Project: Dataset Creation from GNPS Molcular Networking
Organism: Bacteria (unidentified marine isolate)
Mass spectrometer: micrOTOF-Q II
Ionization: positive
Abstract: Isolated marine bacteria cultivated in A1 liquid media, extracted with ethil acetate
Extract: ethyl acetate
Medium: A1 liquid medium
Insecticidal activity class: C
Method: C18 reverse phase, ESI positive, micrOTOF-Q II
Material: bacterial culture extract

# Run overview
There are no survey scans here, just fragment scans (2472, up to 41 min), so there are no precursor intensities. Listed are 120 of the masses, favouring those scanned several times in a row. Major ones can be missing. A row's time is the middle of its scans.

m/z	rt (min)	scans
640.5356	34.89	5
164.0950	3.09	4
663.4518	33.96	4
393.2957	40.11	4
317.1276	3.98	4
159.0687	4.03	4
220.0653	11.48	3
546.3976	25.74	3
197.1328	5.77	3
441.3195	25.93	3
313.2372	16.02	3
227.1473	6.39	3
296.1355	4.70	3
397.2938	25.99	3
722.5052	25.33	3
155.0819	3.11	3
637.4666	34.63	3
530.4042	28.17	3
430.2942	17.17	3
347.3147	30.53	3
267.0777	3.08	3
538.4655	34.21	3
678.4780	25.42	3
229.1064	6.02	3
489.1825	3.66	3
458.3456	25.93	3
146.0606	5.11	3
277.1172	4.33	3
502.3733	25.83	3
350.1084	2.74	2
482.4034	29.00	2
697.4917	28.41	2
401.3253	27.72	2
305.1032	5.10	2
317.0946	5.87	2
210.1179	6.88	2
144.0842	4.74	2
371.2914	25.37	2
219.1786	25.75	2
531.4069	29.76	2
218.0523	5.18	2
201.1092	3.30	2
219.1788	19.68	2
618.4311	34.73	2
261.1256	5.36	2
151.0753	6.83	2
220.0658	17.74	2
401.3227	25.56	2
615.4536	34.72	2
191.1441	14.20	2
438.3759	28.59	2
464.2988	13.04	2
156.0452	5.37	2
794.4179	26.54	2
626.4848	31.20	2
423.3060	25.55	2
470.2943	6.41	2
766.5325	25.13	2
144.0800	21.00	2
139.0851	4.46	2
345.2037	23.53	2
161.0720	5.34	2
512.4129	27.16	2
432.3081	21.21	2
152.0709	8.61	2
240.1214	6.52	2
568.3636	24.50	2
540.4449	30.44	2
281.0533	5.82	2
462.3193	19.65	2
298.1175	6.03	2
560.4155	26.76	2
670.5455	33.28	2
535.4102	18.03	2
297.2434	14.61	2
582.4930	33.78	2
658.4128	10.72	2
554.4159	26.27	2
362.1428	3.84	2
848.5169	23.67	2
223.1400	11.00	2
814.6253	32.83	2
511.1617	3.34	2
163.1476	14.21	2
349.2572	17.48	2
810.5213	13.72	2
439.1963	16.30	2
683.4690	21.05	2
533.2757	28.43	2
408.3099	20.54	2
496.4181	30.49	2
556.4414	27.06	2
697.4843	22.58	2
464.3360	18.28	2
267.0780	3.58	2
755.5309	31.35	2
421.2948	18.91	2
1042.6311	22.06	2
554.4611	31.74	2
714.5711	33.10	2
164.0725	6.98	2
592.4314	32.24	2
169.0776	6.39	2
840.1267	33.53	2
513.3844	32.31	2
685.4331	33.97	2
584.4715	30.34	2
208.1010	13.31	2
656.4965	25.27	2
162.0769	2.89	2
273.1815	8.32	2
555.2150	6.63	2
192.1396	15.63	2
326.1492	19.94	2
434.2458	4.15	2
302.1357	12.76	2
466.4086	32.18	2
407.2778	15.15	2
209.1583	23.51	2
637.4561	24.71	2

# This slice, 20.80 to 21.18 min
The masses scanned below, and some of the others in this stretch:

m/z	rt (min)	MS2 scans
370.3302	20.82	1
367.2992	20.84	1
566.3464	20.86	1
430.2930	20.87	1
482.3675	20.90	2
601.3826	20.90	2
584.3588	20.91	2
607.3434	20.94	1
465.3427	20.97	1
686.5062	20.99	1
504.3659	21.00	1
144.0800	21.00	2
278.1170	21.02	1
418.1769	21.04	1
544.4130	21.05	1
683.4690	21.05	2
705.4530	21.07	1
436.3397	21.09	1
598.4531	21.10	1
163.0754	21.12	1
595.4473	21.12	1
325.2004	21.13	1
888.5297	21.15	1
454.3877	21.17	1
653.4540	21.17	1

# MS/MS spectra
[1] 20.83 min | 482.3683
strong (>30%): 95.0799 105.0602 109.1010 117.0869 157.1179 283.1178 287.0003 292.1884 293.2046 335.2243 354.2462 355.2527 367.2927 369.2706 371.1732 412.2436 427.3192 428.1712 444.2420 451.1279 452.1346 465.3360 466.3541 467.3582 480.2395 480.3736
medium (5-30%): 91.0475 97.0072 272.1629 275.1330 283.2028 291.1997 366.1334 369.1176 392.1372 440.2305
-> By mass alone: 109.1010 C8H13+.

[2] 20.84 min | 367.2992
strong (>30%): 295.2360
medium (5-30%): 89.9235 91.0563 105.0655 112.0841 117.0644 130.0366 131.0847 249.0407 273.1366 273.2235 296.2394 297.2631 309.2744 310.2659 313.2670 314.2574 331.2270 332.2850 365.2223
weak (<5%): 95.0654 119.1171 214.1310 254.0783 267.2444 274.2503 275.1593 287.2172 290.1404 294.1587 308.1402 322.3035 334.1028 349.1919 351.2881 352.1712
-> Mass differences fit 3 H2O to 313.2670. Formula candidates: C21H39N2O3+, score 0.09.

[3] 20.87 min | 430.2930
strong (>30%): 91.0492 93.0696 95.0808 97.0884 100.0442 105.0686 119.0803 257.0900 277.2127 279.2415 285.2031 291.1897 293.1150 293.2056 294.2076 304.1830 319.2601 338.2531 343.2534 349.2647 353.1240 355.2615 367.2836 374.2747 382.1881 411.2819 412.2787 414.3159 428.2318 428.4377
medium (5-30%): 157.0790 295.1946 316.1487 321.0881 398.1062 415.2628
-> Mass differences fit H2O to 412.2787, C2H5NO2 to 355.2615.

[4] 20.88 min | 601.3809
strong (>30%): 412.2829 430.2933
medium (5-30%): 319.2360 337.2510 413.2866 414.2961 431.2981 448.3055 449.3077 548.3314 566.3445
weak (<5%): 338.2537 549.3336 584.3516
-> C34H53N2O7+; most likely C34H49NO7 as [M+NH4]+. No structure assigned. Confidence 0.97. Class: Steroids and steroid derivatives.
Structure candidates for C34H49NO7 [M+NH4]+, most likely first:
- 0.09 CC(CCC(=O)NCC(=O)O)C1CCC2C3C(O)CC4CC(OC(=O)Cc5ccccc5)CCC4(C)C3CC(O)C12C (in silico)
- 0.05 CC(CCC(=O)NCC(=O)O)C1CCC2C3C(O)CC4CC(O)CCC4(C)C3CC(OC(=O)Cc3ccccc3)C12C (in silico)
- 0.86 something else
Peaks:
- 584.3516 = C34H50NO7+ loss of NH3
- 566.3445 = C34H48NO6+ loss of H2O + NH3
- 548.3314 = C34H46NO5+ loss of 2 H2O + NH3
- 448.3055 = C26H42NO5+ loss of C8H11NO2
- 430.2933 = C26H40NO4+ loss of C8H13NO3
- 414.2961 = C26H40NO3+ loss of C8H13NO4
- 412.2829 = C26H38NO3+ loss of C8H15NO4
- 337.2510 = C24H33O+
- 319.2360 = C19H31N2O2+

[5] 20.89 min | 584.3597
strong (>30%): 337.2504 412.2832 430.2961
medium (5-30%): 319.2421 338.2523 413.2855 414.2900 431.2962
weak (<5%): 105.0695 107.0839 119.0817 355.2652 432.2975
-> Appears at about the same time as scan 4, and together they fit one molecule, C34H49NO7, as [M+NH4]+ there and [M+H]+ here. That would make the ion C34H50NO7+.
Peaks:
- 430.2961 = C26H40NO4+ loss of C8H10O3
- 412.2832 = C26H38NO3+ loss of C8H12O4
- 355.2652 = C24H35O2+
- 337.2504 = C24H33O+
- 319.2421 = C24H31+
- 107.0839 = C8H11+

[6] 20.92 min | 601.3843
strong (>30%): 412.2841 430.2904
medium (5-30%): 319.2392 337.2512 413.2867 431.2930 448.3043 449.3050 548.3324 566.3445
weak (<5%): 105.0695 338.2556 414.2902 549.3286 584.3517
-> C34H53N2O7+; most likely C34H49NO7 as [M+NH4]+. No structure assigned. Confidence 0.97.
Structure candidates for C34H49NO7 [M+NH4]+, most likely first:
- 0.09 CC(CCC(=O)NCC(=O)O)C1CCC2C3C(O)CC4CC(OC(=O)Cc5ccccc5)CCC4(C)C3CC(O)C12C (in silico)
- 0.05 CC(CCC(=O)NCC(=O)O)C1CCC2C3C(O)CC4CC(O)CCC4(C)C3CC(OC(=O)Cc3ccccc3)C12C (in silico)
- 0.86 something else
Peaks:
- 566.3445 = C34H48NO6+ loss of H2O + NH3
- 549.3286 = C33H45N2O5+
- 548.3324 = C34H46NO5+ loss of 2 H2O + NH3
- 448.3043 = C26H42NO5+ loss of C8H11NO2
- 412.2841 = C26H38NO3+ loss of C8H15NO4
- 337.2512 = C24H33O+

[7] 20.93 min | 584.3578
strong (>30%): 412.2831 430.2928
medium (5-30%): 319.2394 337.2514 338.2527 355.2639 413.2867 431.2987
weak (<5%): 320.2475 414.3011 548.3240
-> Elutes with scan 4, and the two masses fit one molecule, C34H49NO7, as [M+NH4]+ there and [M+H]+ here. That would make the ion C34H50NO7+.
Peaks:
- 430.2928 = C26H40NO4+ loss of C8H10O3
- 414.3011 = C26H40NO3+ loss of C8H10O4
- 412.2831 = C26H38NO3+ loss of C8H12O4
- 355.2639 = C24H35O2+
- 337.2514 = C24H33O+
- 319.2394 = C24H31+

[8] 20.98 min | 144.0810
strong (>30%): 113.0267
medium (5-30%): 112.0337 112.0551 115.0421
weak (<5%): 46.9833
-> Formula candidates: C10H10N+, score 0.86.

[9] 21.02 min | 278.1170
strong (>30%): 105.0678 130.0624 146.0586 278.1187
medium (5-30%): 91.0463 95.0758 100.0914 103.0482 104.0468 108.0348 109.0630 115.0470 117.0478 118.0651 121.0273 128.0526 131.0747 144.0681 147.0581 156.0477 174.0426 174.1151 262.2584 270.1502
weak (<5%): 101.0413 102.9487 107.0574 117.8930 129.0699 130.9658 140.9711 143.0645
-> By mass alone: 118.0651 C8H8N+, 103.0482 C3H7N2O2+.

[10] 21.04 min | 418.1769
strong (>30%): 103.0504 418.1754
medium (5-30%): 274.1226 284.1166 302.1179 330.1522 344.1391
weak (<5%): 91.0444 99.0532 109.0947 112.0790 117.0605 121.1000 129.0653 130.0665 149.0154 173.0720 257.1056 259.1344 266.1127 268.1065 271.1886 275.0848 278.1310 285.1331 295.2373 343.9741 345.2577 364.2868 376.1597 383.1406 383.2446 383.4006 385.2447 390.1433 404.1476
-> Mass differences fit C2H4 to 390.1433.

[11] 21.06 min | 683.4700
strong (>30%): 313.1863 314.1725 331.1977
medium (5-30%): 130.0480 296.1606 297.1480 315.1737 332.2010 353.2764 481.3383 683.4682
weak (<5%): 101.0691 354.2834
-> Formula candidates: C39H63N4O6+, score 0.12; C40H63N2O7+, score 0.10.

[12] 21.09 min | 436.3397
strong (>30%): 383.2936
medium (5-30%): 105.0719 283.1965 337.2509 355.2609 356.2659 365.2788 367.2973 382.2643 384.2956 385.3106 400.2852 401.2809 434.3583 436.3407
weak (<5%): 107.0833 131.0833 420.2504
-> Ion formula probably C26H46NO4+. Confidence 0.72.
Peaks:
- 436.3407 = precursor
- 383.2936 = C26H39O2+ loss of 2 H2O + NH3
- 365.2788 = C26H37O+
- 355.2609 = C24H35O2+
- 337.2509 = C24H33O+

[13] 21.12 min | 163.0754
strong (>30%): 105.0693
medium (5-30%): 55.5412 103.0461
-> C10H11O2+; most likely C10H10O2 as [M+H]+. No structure assigned. This scan alone may not settle the call. Confidence 0.79.
Structure candidates for C10H10O2 [M+H]+, most likely first:
- 0.33 Safrole, C=CCc1ccc2c(c1)OCO2
- 0.05 Isosafrole, CC=Cc1ccc2c(c1)OCO2
- 0.62 something else
Peaks:
- 105.0693 = C8H9+ loss of C2H2O2

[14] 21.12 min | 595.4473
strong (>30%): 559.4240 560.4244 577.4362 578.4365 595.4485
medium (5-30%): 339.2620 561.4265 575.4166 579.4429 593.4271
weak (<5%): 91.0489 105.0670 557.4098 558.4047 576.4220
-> C37H59N2O4+; most likely C37H58N2O4 as [M+H]+. No structure assigned. Confidence 0.89.
Structure candidates for C37H58N2O4 [M+H]+, most likely first:
- 0.14 CC(CCC(=O)NCCCCCNC(=O)Cc1ccccc1)C1CCC2C3CCC4CC(O)CCC4(C)C3CC(O)C12C (in silico)
- 0.86 something else
Peaks:
- 595.4485 = precursor
- 577.4362 = C37H57N2O3+ loss of H2O
- 559.4240 = C37H55N2O2+ loss of 2 H2O
- 339.2620 = C19H35N2O3+
- 105.0670 = C3H9N2O2+
- 91.0489 = C2H7N2O2+

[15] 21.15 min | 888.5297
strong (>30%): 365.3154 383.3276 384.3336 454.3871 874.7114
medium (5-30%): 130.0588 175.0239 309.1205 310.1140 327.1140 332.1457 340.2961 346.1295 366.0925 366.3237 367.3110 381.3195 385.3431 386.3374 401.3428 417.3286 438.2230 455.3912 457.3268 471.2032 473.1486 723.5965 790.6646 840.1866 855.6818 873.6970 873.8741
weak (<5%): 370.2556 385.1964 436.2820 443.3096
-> Ion formula probably C45H78NO16+. Confidence 0.53.
Peaks:
- 457.3268 = C29H45O4+
- 454.3871 = C27H52NO4+
- 443.3096 = C28H43O4+
- 436.2820 = C28H38NO3+
- 401.3428 = C27H45O2+
- 385.3431 = C27H45O+
- 383.3276 = C27H43O+
- 370.2556 = C20H36NO5+
- 365.3154 = C27H41+
- 340.2961 = C24H38N+
- 332.1457 = C18H22NO5+
- 327.1140 = C26H15+
- 310.1140 = C11H20NO9+
- 175.0239 = C6H7O6+

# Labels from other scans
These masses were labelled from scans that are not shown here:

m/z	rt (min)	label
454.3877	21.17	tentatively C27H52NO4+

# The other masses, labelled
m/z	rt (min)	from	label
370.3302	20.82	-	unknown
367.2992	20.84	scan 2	unknown
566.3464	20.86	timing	probably [M+H-H2O]+ of the molecule that gives 601.3826 (C34H49NO7)
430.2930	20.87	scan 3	unknown
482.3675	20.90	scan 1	unknown
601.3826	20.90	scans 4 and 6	probably C34H49NO7 [M+NH4]+
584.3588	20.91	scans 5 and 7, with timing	probably [M+H]+ of the molecule that gives 601.3826 (C34H49NO7)
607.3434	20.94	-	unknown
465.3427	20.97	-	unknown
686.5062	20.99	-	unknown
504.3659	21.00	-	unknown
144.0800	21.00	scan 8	unknown
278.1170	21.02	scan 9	unknown
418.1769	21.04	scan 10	unknown
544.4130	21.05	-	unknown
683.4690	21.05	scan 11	unknown
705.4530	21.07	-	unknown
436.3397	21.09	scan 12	tentatively C26H46NO4+
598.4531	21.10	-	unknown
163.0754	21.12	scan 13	probably C10H10O2 [M+H]+
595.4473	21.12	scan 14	probably C37H58N2O4 [M+H]+
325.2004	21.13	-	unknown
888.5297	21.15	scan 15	tentatively C45H78NO16+
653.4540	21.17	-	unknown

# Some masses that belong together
- At 20.90 min, 3 masses probably come from one molecule, C34H49NO7: 601.3826 [M+NH4]+, 584.3588 [M+H]+ and 566.3464 [M+H-H2O]+.